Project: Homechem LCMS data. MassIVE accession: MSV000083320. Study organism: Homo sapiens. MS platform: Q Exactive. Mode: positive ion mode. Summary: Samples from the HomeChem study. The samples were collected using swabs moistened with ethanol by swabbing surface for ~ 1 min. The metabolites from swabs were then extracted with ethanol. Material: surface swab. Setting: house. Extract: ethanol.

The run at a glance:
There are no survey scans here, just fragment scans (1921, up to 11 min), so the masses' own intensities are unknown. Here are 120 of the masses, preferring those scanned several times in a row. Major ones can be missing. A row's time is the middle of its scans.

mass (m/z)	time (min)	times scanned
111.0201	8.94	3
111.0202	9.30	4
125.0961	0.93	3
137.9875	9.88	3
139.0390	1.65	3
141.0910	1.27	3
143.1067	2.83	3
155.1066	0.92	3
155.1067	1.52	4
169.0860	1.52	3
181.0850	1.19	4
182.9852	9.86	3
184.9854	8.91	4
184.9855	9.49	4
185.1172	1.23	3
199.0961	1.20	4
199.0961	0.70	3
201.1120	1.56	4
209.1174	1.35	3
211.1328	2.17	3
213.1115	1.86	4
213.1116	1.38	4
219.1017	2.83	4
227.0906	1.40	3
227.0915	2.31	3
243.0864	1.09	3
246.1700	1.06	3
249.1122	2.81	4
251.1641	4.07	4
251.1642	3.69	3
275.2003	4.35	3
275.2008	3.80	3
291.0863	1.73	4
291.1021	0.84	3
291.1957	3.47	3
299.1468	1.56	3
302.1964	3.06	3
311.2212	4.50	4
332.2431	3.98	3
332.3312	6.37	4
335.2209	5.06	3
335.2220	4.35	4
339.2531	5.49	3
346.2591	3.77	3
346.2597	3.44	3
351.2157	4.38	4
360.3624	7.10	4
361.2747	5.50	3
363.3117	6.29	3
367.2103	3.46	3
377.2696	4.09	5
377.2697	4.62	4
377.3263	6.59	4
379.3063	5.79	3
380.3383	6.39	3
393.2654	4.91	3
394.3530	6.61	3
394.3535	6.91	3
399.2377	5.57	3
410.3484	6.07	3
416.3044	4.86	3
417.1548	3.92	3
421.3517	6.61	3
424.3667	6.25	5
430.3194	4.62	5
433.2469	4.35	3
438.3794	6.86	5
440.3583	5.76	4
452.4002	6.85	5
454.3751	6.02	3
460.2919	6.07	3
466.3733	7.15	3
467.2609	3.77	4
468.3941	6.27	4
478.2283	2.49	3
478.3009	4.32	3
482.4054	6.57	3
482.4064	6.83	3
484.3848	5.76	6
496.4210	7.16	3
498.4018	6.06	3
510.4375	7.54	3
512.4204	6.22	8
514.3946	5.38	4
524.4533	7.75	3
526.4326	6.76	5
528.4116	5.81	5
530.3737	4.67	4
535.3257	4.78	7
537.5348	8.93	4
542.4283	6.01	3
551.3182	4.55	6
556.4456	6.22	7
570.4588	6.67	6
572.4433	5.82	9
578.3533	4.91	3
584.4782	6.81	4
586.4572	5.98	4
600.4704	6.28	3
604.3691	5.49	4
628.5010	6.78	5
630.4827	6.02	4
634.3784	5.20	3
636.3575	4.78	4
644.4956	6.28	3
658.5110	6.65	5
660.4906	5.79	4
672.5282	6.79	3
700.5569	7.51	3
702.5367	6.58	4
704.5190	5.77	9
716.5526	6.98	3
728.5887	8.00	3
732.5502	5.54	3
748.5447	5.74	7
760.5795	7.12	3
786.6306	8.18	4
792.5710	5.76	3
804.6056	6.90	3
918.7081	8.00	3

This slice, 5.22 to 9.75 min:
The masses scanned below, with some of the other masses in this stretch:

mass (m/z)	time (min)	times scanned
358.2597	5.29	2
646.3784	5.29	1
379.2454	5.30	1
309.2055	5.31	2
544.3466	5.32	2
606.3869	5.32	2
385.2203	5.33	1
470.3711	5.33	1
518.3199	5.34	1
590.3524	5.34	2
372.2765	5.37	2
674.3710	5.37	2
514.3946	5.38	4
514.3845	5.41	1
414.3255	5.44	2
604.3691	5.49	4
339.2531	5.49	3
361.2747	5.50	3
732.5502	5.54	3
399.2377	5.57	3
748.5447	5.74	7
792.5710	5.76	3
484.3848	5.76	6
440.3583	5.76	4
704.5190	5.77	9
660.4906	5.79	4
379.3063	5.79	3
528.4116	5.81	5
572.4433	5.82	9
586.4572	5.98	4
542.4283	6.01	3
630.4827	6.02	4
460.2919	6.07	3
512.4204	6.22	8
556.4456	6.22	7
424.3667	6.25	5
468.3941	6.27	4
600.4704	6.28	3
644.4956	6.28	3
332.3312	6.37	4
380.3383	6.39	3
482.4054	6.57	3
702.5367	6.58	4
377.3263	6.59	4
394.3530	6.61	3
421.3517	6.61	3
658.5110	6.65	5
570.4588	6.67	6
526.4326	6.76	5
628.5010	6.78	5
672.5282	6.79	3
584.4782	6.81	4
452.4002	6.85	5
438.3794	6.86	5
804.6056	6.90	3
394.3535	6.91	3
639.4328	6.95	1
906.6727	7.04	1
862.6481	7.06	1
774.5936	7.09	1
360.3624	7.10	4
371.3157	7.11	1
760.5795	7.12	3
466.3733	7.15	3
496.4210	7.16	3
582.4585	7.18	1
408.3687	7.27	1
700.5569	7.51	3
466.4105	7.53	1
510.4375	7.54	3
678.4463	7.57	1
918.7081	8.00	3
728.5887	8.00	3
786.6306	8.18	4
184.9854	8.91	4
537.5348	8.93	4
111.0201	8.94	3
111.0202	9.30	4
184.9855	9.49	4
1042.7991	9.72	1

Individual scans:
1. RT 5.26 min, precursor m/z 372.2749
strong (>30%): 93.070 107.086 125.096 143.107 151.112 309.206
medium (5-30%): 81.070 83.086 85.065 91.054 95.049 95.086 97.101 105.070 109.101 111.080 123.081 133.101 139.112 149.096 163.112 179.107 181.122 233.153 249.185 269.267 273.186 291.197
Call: Tentative composition C20H38NO5+. This scan alone may not settle the call.
Assigned peaks:
309.206 = C18H29O4+
273.186 = C18H25O2+
181.122 = C11H17O2+
179.107 = C11H15O2+
163.112 = C11H15O+
151.112 = C10H15O+
149.096 = C10H13O+
143.107 = C8H15O2+
139.112 = C9H15O+
133.101 = C10H13+
125.096 = C8H13O+
123.081 = C8H11O+
111.080 = C7H11O+
109.101 = C8H13+
107.086 = C8H11+
105.070 = C8H9+
97.101 = C7H13+
95.086 = C7H11+
95.049 = C6H7O+
93.070 = C7H9+
91.054 = C7H7+
85.065 = C5H9O+
83.086 = C6H11+
81.070 = C6H9+

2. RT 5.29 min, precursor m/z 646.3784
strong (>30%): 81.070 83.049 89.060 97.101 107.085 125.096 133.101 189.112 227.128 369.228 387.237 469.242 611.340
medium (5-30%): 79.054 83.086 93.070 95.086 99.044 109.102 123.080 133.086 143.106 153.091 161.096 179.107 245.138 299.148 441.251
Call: Tentative composition C32H56NO12+. Another ion of the same compound would help confirm this.
Assigned peaks:
469.242 = C24H37O9+
387.237 = C20H35O7+
369.228 = C20H33O6+
299.148 = C15H23O6+
245.138 = C12H21O5+
227.128 = C12H19O4+
189.112 = C9H17O4+
179.107 = C11H15O2+
161.096 = C11H13O+
153.091 = C9H13O2+
143.106 = C8H15O2+
133.101 = C10H13+
133.086 = C6H13O3+
125.096 = C8H13O+
123.080 = C8H11O+
109.102 = C8H13+
107.085 = C8H11+
99.044 = C5H7O2+
97.101 = C7H13+
95.086 = C7H11+
93.070 = C7H9+
89.060 = C4H9O2+
83.086 = C6H11+
83.049 = C5H7O+
81.070 = C6H9+
79.054 = C6H7+

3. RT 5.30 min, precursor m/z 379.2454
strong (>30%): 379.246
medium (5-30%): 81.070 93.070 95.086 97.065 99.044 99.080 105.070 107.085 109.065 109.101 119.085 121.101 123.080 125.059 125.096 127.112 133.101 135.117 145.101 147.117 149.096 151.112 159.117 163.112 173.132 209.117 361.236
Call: Tentative composition C20H36NaO5+. The call may need more than this one scan.
Assigned peaks:
379.246 = precursor
361.236 = C20H34NaO4+ (H2O lost)
209.117 = C12H17O3+
173.132 = C13H17+
163.112 = C11H15O+
159.117 = C12H15+
151.112 = C10H15O+
149.096 = C10H13O+
147.117 = C11H15+
145.101 = C11H13+
135.117 = C10H15+
133.101 = C10H13+
127.112 = C8H15O+
125.096 = C8H13O+
125.059 = C7H9O2+
123.080 = C8H11O+
121.101 = C9H13+
119.085 = C9H11+
109.101 = C8H13+
109.065 = C7H9O+
107.085 = C8H11+
105.070 = C8H9+
99.080 = C6H11O+
99.044 = C5H7O2+
97.065 = C6H9O+
95.086 = C7H11+
93.070 = C7H9+
81.070 = C6H9+

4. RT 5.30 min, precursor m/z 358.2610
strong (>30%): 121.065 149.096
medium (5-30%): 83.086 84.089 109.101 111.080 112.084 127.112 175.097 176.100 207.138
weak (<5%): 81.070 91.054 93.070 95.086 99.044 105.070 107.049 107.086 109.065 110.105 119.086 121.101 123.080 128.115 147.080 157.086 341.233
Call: By mass alone: 149.096 C10H13O+, 127.112 C8H15O+, 121.065 C8H9O+, 111.080 C7H11O+, 109.101 C8H13+, 83.086 C6H11+.

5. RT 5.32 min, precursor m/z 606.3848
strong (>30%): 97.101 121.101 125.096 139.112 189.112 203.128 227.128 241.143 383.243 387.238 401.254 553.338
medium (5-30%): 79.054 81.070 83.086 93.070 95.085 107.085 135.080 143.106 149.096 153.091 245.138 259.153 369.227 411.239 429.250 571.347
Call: Tentative composition C30H56NO11+.
Assigned peaks:
571.347 = C30H51O10+ (H2O + NH3 lost)
553.338 = C30H49O9+ (2 H2O + NH3 lost)
429.250 = C22H37O8+
401.254 = C21H37O7+
387.238 = C20H35O7+
383.243 = C21H35O6+
369.227 = C20H33O6+
245.138 = C12H21O5+
241.143 = C13H21O4+
227.128 = C12H19O4+
203.128 = C10H19O4+
189.112 = C9H17O4+
153.091 = C9H13O2+
149.096 = C10H13O+
143.106 = C8H15O2+
139.112 = C9H15O+
135.080 = C9H11O+
125.096 = C8H13O+
121.101 = C9H13+
107.085 = C8H11+
97.101 = C7H13+
95.085 = C7H11+
93.070 = C7H9+
83.086 = C6H11+
81.070 = C6H9+
79.054 = C6H7+

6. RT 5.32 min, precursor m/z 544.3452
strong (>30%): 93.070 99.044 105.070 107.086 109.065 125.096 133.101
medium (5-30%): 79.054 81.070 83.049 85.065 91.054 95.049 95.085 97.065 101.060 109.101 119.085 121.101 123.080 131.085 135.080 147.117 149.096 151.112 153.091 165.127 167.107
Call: Tentative formulas, best first: C32H50NO4S+, score 0.84. Under C32H50NO4S+: assigned product ions: 167.107 C10H15O2+, 165.127 C11H17O+, 153.091 C9H13O2+, 151.112 C10H15O+, 149.096 C10H13O+, 147.117 C11H15+, 135.080 C9H11O+, 133.101 C10H13+, 131.085 C10H11+, 125.096 C8H13O+, 123.080 C8H11O+, 121.101 C9H13+, 119.085 C9H11+, 109.101 C8H13+, 109.065 C7H9O+, 107.086 C8H11+, 105.070 C8H9+, 101.060 C5H9O2+, 99.044 C5H7O2+, 97.065 C6H9O+, 95.085 C7H11+, 95.049 C6H7O+, 93.070 C7H9+, 91.054 C7H7+, 85.065 C5H9O+, 83.049 C5H7O+, 81.070 C6H9+, 79.054 C6H7+.

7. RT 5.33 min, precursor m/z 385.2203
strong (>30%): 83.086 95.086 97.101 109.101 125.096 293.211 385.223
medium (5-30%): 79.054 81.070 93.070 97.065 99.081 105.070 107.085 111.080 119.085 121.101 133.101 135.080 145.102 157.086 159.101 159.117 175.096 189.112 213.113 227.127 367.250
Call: By mass alone: 159.117 C12H15+, 159.101 C8H15O3+, 157.086 C8H13O3+, 145.102 C11H13+, 135.080 C9H11O+, 133.101 C10H13+, 125.096 C8H13O+, 121.101 C9H13+, 119.085 C9H11+, 111.080 C7H11O+, 109.101 C8H13+, 107.085 C8H11+, 105.070 C8H9+, 99.081 C6H11O+, 97.101 C7H13+, 97.065 C6H9O+, 95.086 C7H11+, 93.070 C7H9+, 83.086 C6H11+, 81.070 C6H9+, 79.054 C6H7+.

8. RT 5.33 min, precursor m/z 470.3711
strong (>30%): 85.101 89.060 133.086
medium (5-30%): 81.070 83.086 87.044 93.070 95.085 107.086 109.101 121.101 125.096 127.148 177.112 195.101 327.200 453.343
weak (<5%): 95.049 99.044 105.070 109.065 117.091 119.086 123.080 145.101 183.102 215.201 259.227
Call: [M+NH4]+ of C23H48O8; best candidate, uncertain: CCCCCCCCCOCCOCCOCCOCCOCCOCCOCCO. Likely class: Organooxygen compounds.
Candidates for C23H48O8 [M+NH4]+, with the chance of each:
CCCCCCCCCOCCOCCOCCOCCOCCOCCOCCO 0.59
something else 0.41
Assigned peaks:
453.343 = C23H49O8+ (NH3 lost)
327.200 = C14H31O8+
215.201 = C13H27O2+
195.101 = C11H15O3+
177.112 = C8H17O4+
133.086 = C6H13O3+
127.148 = C9H19+
125.096 = C8H13O+
121.101 = C9H13+
119.086 = C9H11+
117.091 = C6H13O2+
109.101 = C8H13+
107.086 = C8H11+
95.085 = C7H11+
93.070 = C7H9+
89.060 = C4H9O2+
87.044 = C4H7O2+
85.101 = C6H13+
83.086 = C6H11+
81.070 = C6H9+

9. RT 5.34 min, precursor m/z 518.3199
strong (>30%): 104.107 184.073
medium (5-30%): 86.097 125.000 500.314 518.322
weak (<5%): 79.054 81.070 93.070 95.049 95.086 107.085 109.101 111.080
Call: By mass alone: 104.107 C5H14NO+, 86.097 C5H12N+. Often a marker: 104.107 (choline); isomers are possible.

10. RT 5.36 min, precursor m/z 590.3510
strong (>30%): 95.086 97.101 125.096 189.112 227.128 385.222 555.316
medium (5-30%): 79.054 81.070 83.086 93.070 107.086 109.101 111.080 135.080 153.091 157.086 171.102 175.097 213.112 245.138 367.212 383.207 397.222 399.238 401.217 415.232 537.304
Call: By mass alone: 171.102 C9H15O3+, 157.086 C8H13O3+, 135.080 C9H11O+, 125.096 C8H13O+, 111.080 C7H11O+, 109.101 C8H13+, 107.086 C8H11+, 97.101 C7H13+, 95.086 C7H11+, 93.070 C7H9+, 83.086 C6H11+, 81.070 C6H9+, 79.054 C6H7+.

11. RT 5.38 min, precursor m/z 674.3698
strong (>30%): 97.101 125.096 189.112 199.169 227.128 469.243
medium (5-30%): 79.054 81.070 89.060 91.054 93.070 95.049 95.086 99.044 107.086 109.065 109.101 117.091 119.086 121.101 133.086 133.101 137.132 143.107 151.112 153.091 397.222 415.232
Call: Tentative formulas, best first: C40H52NO8+, score 0.39. By mass alone: 151.112 C10H15O+, 143.107 C8H15O2+, 137.132 C10H17+, 133.101 C10H13+, 133.086 C6H13O3+, 125.096 C8H13O+, 121.101 C9H13+, 119.086 C9H11+, 117.091 C6H13O2+, 109.101 C8H13+, 109.065 C7H9O+, 107.086 C8H11+, 99.044 C5H7O2+, 97.101 C7H13+, 95.086 C7H11+, 95.049 C6H7O+, 93.070 C7H9+, 91.054 C7H7+, 89.060 C4H9O2+, 81.070 C6H9+, 79.054 C6H7+. Often a marker: 91.054 (benzyl or tropylium), 89.060 (polyethylene glycol unit); isomers are possible.

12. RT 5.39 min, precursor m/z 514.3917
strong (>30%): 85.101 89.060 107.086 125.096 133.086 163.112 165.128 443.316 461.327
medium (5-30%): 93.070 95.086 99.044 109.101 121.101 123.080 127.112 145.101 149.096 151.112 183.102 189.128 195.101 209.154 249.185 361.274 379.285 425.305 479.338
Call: By mass alone: 165.128 C11H17O+, 163.112 C11H15O+, 151.112 C10H15O+, 149.096 C10H13O+, 145.101 C11H13+, 133.086 C6H13O3+, 127.112 C8H15O+, 125.096 C8H13O+, 123.080 C8H11O+, 121.101 C9H13+, 109.101 C8H13+, 107.086 C8H11+, 99.044 C5H7O2+, 95.086 C7H11+, 93.070 C7H9+, 89.060 C4H9O2+, 85.101 C6H13+. Often a marker: 133.086 (polyethylene glycol unit), 89.060 (polyethylene glycol unit); isomers are possible.

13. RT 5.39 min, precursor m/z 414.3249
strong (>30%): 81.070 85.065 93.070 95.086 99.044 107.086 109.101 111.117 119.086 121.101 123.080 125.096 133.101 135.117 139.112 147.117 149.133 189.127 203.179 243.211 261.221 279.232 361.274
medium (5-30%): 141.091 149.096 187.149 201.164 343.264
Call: By mass alone: 149.133 C11H17+, 149.096 C10H13O+, 147.117 C11H15+, 141.091 C8H13O2+, 139.112 C9H15O+, 135.117 C10H15+, 133.101 C10H13+, 125.096 C8H13O+, 123.080 C8H11O+, 121.101 C9H13+, 119.086 C9H11+, 111.117 C8H15+, 109.101 C8H13+, 107.086 C8H11+, 99.044 C5H7O2+, 95.086 C7H11+, 93.070 C7H9+, 85.065 C5H9O+, 81.070 C6H9+.

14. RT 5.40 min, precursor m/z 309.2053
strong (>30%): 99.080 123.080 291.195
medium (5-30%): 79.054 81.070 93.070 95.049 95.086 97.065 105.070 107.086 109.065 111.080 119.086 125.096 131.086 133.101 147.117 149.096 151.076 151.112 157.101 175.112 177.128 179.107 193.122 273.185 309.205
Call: Tentatively the lipid FA 18:4;O2 (C18H28O4, [M+H]+).
Assigned peaks:
309.205 = precursor
291.195 = C18H27O3+ (H2O lost)
273.185 = C18H25O2+ (2 H2O lost)
193.122 = C12H17O2+
179.107 = C11H15O2+
177.128 = C12H17O+
175.112 = C12H15O+
157.101 = C12H13+
151.112 = C10H15O+
151.076 = C9H11O2+
149.096 = C10H13O+
147.117 = C11H15+
133.101 = C10H13+
131.086 = C10H11+
125.096 = C8H13O+
123.080 = C8H11O+
119.086 = C9H11+
111.080 = C7H11O+
109.065 = C7H9O+
107.086 = C8H11+
105.070 = C8H9+
99.080 = C6H11O+
97.065 = C6H9O+
95.086 = C7H11+
95.049 = C6H7O+
93.070 = C7H9+
81.070 = C6H9+
79.054 = C6H7+

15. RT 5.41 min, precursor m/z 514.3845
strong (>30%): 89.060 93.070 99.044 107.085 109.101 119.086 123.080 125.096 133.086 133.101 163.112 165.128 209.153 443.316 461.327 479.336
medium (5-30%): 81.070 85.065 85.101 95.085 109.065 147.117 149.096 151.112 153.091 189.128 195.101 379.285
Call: By mass alone: 165.128 C11H17O+, 163.112 C11H15O+, 153.091 C9H13O2+, 151.112 C10H15O+, 149.096 C10H13O+, 147.117 C11H15+, 133.101 C10H13+, 133.086 C6H13O3+, 125.096 C8H13O+, 123.080 C8H11O+, 119.086 C9H11+, 109.101 C8H13+, 109.065 C7H9O+, 107.085 C8H11+, 99.044 C5H7O2+, 95.085 C7H11+, 93.070 C7H9+, 89.060 C4H9O2+, 85.101 C6H13+, 85.065 C5H9O+, 81.070 C6H9+. Often a marker: 133.086 (polyethylene glycol unit), 89.060 (polyethylene glycol unit); isomers are possible.

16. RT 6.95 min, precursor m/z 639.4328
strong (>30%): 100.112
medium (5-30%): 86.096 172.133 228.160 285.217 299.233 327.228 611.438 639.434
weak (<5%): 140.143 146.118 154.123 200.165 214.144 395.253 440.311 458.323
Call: Ion C33H59N4O8+, likely [M+H]+ of C33H58N4O8; structure open. Likely class: Peptidomimetics.
Assigned peaks:
639.434 = precursor
611.438 = C32H59N4O7+ (CO lost)
327.228 = C17H31N2O4+
299.233 = C16H31N2O3+
285.217 = C15H29N2O3+
228.160 = C12H22NO3+
172.133 = C9H18NO2+
100.112 = C6H14N+
86.096 = C5H12N+

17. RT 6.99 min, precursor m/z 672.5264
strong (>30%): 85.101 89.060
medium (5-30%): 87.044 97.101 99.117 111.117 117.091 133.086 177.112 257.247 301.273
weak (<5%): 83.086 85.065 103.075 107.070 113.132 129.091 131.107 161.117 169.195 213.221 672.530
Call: Ion C34H74NO11+, likely [M+NH4]+ of C34H70O11; structure open. Likely class: Organooxygen compounds.
Assigned peaks:
672.530 = precursor
301.273 = C18H37O3+
257.247 = C16H33O2+
177.112 = C8H17O4+
133.086 = C6H13O3+
117.091 = C6H13O2+
111.117 = C8H15+
99.117 = C7H15+
97.101 = C7H13+
89.060 = C4H9O2+
87.044 = C4H7O2+
85.101 = C6H13+
83.086 = C6H11+

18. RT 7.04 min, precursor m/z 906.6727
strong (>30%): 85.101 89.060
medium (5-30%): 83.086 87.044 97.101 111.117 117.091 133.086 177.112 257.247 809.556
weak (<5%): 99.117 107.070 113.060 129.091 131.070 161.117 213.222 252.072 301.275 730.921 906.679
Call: Ion C45H96NO16+, likely [M+NH4]+ of C45H92O16; structure open.
Candidates for C45H92O16 [M+NH4]+, with the chance of each:
CCCCCCCCCCCCCCCOCCOCCOCCOCCOCCOCCOCCOCCOCCOCCOCCOCCOCCOCCOCCO 0.22
something else 0.78
Assigned peaks:
906.679 = precursor
257.247 = C16H33O2+
177.112 = C8H17O4+
133.086 = C6H13O3+
117.091 = C6H13O2+
113.060 = C6H9O2+
111.117 = C8H15+
99.117 = C7H15+
97.101 = C7H13+
89.060 = C4H9O2+
87.044 = C4H7O2+
85.101 = C6H13+
83.086 = C6H11+

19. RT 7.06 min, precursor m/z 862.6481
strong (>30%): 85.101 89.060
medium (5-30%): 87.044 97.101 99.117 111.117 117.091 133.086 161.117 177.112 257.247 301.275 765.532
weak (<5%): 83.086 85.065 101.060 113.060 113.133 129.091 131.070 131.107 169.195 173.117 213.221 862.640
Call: Ion C43H92NO15+, likely [M+NH4]+ of C43H88O15; structure open. Likely class: Organooxygen compounds.
Assigned peaks:
862.640 = precursor
301.275 = C18H37O3+
257.247 = C16H33O2+
177.112 = C8H17O4+
161.117 = C8H17O3+
133.086 = C6H13O3+
129.091 = C7H13O2+
117.091 = C6H13O2+
111.117 = C8H15+
99.117 = C7H15+
97.101 = C7H13+
89.060 = C4H9O2+
87.044 = C4H7O2+
85.101 = C6H13+
83.086 = C6H11+

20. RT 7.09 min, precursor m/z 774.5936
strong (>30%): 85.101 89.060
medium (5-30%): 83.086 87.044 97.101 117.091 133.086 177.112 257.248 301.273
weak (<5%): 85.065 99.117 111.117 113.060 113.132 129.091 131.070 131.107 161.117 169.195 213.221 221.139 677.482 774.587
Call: Ion C39H84NO13+, likely [M+NH4]+ of C39H80O13; structure open.
Candidates for C39H80O13 [M+NH4]+, with the chance of each:
CCCCCCCCCCCCCCCOCCOCCOCCOCCOCCOCCOCCOCCOCCOCCOCCOCCO 0.49
something else 0.51
Assigned peaks:
774.587 = precursor
301.273 = C18H37O3+
257.248 = C16H33O2+
213.221 = C14H29O+
177.112 = C8H17O4+
161.117 = C8H17O3+
133.086 = C6H13O3+
117.091 = C6H13O2+
111.117 = C8H15+
99.117 = C7H15+
97.101 = C7H13+
89.060 = C4H9O2+
87.044 = C4H7O2+
85.101 = C6H13+
83.086 = C6H11+

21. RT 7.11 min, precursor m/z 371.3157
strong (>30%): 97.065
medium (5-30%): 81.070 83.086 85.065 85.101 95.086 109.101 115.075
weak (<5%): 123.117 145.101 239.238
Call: Composition C22H43O4+; not identified further. Another ion of the same compound would help confirm this.
Assigned peaks:
239.238 = C16H31O+
115.075 = C6H11O2+
109.101 = C8H13+
97.065 = C6H9O+
95.086 = C7H11+
85.101 = C6H13+
85.065 = C5H9O+
83.086 = C6H11+
81.070 = C6H9+

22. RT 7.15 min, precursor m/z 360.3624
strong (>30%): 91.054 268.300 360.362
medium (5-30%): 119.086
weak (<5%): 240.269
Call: [M]+ of C25H46N: Cetalkonium, CCCCCCCCCCCCCCCC[N+](C)(C)Cc1ccccc1, or an isomer much like it.
Assigned peaks:
360.362 = precursor
268.300 = C18H38N+ (C7H8 lost)
119.086 = C9H11+
91.054 = C7H7+

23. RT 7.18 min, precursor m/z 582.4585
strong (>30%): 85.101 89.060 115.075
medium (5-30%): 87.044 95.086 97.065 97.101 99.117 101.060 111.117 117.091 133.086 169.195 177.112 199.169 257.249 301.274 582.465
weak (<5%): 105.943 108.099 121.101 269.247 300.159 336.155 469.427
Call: Ion C30H64NO9+, likely [M+NH4]+ of C30H60O9; structure open.
Candidates, with the chance of each:
C=COCCOCCOCCOCCOCCOCCOCCOCCOCCCCCCCCCCCC as [M+NH4]+ 0.09
CCCCCCCCCCCCOCCOCCOCCOCCOCCOCCOCCOCCOCCN as [M+H]+ 0.08
CCCCCCCCCCCCOCCOCCOCCOCCOCCOCCOCC1COC(C)(C)O1 as [M+NH4]+ (in silico) 0.03
something else 0.80
Assigned peaks:
301.274 = C18H37O3+
269.247 = C17H33O2+
199.169 = C12H23O2+
177.112 = C8H17O4+
169.195 = C12H25+
133.086 = C6H13O3+
117.091 = C6H13O2+
115.075 = C6H11O2+
111.117 = C8H15+
101.060 = C5H9O2+
99.117 = C7H15+
97.101 = C7H13+
97.065 = C6H9O+
95.086 = C7H11+
89.060 = C4H9O2+
87.044 = C4H7O2+
85.101 = C6H13+

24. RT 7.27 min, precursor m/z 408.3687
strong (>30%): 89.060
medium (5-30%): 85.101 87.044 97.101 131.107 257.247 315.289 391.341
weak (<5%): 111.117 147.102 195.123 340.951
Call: Ion C22H50NO5+, likely [M+NH4]+ of C22H46O5; structure open.
Candidates for C22H46O5 [M+NH4]+, with the chance of each:
CCCCCCCCCCCCOCCOCCOCC(C)OCC(C)O (in silico) 0.05
2-[2-[2-(2-tetradecoxyethoxy)ethoxy]ethoxy]ethanol, CCCCCCCCCCCCCCOCCOCCOCCOCCO 0.05
something else 0.90
Assigned peaks:
391.341 = C22H47O5+ (NH3 lost)
315.289 = C19H39O3+
195.123 = C8H19O5+
131.107 = C7H15O2+
97.101 = C7H13+
87.044 = C4H7O2+
85.101 = C6H13+

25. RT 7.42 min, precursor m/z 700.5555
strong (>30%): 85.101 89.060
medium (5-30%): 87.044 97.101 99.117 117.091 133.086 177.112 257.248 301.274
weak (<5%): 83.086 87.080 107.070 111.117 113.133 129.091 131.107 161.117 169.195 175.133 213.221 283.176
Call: Ion C36H78NO11+, likely [M+NH4]+ of C36H74O11; structure open.
Candidates for C36H74O11 [M+NH4]+, with the chance of each:
CCCCCCCCCCCCCCCCOCCOCCOCCOCCOCCOCCOCCOCCOCCOCCO 0.50
something else 0.50
Assigned peaks:
301.274 = C18H37O3+
257.248 = C16H33O2+
177.112 = C8H17O4+
133.086 = C6H13O3+
117.091 = C6H13O2+
99.117 = C7H15+
97.101 = C7H13+
89.060 = C4H9O2+
87.044 = C4H7O2+
85.101 = C6H13+
83.086 = C6H11+

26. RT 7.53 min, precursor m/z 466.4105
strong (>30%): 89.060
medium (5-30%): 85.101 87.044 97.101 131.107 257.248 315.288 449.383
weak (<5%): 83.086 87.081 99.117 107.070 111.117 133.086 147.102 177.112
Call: Ion C25H56NO6+, likely [M+NH4]+ of C25H52O6; structure open.
Candidates for C25H52O6 [M+NH4]+, with the chance of each:
CCCCCCCCCCCCOCCOCCOCC(C)OCC(C)OCC(C)O (in silico) 0.11
CCCCCCCCCCCCOCC(C)OCC(C)OCC(C)OCCOCCO 0.06
something else 0.83
Assigned peaks:
449.383 = C25H53O6+ (NH3 lost)
131.107 = C7H15O2+
97.101 = C7H13+
87.044 = C4H7O2+
85.101 = C6H13+

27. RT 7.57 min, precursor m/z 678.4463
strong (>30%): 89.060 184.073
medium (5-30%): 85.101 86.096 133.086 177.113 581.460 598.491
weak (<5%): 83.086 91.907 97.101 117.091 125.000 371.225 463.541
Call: ether phosphatidylcholine; PC O-30:7; C38H64NO7P; [M+H]+. Sum composition; the individual chains are not resolved.
Assigned peaks:
184.073 = C5H15NO4P+
125.000 = C2H6O4P+
117.091 = C6H13O2+
86.096 = C5H12N+
85.101 = C6H13+

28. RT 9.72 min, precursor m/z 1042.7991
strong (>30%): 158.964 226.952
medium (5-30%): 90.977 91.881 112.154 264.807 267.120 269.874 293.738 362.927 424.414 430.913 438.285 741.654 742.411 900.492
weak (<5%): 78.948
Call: Likely salt cluster ion.

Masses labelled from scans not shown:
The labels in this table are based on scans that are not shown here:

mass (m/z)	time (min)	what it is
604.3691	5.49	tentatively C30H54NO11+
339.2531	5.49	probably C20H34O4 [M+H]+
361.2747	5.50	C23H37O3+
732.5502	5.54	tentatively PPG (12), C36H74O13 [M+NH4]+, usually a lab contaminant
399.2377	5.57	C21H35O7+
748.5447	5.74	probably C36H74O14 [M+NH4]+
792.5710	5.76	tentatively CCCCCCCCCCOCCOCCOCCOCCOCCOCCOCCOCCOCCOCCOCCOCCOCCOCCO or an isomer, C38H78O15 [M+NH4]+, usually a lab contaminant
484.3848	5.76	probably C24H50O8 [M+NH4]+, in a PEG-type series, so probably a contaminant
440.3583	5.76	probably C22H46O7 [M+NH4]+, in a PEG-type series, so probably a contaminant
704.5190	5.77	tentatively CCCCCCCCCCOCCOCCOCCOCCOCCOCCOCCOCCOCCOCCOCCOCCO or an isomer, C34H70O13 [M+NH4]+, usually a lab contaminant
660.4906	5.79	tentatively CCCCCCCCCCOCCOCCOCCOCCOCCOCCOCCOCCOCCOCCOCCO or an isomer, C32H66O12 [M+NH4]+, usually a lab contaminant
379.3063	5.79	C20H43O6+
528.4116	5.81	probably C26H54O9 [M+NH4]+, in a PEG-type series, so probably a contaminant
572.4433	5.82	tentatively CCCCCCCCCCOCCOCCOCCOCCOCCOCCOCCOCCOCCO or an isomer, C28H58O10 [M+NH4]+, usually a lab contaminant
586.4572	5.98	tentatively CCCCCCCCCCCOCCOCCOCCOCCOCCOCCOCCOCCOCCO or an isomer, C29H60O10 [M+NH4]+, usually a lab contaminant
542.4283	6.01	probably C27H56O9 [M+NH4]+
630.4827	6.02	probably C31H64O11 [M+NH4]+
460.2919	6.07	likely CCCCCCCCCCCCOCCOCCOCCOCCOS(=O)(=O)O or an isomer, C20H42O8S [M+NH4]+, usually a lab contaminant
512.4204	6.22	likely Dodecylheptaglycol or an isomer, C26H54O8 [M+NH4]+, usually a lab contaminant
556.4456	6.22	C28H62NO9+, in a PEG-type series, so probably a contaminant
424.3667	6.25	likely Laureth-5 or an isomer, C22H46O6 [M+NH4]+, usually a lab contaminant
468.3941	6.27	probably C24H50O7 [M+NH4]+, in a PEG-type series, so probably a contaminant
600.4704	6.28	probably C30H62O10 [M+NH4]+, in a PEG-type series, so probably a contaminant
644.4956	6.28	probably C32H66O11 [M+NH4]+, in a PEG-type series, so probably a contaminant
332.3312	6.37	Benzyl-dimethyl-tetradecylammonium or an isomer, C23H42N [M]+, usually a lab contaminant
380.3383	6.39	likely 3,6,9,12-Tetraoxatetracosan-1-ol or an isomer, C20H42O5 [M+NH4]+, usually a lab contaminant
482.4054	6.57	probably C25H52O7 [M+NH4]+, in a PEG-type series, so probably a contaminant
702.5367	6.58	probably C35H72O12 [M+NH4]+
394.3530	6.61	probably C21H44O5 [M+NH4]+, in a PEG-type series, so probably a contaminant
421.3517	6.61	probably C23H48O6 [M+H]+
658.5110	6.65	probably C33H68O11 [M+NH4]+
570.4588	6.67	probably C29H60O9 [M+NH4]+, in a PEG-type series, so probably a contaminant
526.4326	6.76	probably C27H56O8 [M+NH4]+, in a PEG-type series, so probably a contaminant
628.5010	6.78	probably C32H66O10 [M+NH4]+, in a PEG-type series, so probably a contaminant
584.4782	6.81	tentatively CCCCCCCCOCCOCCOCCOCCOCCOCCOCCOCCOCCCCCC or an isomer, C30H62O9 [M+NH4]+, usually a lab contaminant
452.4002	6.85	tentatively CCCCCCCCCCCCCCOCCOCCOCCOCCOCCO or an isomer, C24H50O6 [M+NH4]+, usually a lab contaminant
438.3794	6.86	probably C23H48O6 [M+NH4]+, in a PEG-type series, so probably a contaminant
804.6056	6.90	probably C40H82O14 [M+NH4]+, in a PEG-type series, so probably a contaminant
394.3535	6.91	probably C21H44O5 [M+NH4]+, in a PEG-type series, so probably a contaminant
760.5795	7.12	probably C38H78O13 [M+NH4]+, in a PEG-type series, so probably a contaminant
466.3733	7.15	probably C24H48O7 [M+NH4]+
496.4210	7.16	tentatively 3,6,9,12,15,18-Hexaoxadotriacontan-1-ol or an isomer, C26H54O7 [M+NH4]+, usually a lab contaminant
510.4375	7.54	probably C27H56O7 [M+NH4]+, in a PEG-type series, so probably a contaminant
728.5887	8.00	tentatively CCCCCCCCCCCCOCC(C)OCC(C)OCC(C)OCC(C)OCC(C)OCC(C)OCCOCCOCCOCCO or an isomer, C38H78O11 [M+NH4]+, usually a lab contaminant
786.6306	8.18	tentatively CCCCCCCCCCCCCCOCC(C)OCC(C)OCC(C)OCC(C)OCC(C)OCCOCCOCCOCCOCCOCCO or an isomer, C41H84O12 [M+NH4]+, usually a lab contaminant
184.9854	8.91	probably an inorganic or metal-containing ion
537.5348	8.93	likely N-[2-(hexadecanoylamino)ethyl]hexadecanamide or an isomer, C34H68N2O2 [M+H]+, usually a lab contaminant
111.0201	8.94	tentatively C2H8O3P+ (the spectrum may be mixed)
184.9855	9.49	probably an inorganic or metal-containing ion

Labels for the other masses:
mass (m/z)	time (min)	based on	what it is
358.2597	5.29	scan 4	unknown
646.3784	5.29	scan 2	tentatively C32H56NO12+
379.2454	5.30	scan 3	tentatively C20H36NaO5+
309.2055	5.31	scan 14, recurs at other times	tentatively FA 18:4;O2, C18H28O4 [M+H]+ (perhaps background, or a peak's tail)
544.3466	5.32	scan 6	unknown
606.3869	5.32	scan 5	tentatively C30H56NO11+
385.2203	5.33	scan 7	unknown
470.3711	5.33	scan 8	tentatively CCCCCCCCCOCCOCCOCCOCCOCCOCCOCCO, C23H48O8 [M+NH4]+, usually a lab contaminant
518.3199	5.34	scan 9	unknown
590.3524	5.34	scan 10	unknown
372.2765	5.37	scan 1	tentatively C20H38NO5+
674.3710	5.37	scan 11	unknown
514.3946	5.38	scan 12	unknown
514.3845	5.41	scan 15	unknown
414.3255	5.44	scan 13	unknown
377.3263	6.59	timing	probably [M+H]+ of the molecule that gives 394.3530 (C21H44O5), in a PEG-type series, so probably a contaminant
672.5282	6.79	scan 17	probably C34H70O11 [M+NH4]+, in a PEG-type series, so probably a contaminant
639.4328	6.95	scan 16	probably C33H58N4O8 [M+H]+
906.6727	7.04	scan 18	probably C45H92O16 [M+NH4]+, in a PEG-type series, so probably a contaminant
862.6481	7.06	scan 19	probably C43H88O15 [M+NH4]+, in a PEG-type series, so probably a contaminant
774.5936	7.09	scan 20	probably C39H80O13 [M+NH4]+, in a PEG-type series, so probably a contaminant
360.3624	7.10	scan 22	Cetalkonium or an isomer, C25H46N [M]+, usually a lab contaminant
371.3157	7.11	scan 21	probably C22H43O4+
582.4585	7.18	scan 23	probably C30H60O9 [M+NH4]+
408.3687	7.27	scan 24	probably C22H46O5 [M+NH4]+, in a PEG-type series, so probably a contaminant
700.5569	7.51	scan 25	probably C36H74O11 [M+NH4]+, in a PEG-type series, so probably a contaminant
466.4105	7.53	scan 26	probably C25H52O6 [M+NH4]+, in a PEG-type series, so probably a contaminant
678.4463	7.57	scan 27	PC O-30:7, C38H64NO7P [M+H]+
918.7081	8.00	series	likely a PEG-type polymer or detergent, in a series 44.026 Da apart in neutral mass
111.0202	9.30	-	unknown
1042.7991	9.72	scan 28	probably a salt cluster ion

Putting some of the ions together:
- At 6.61 min, 2 masses probably come from one molecule, C21H44O5, in a PEG-type series, so probably a contaminant: 394.3530 [M+NH4]+ and 377.3263 [M+H]+.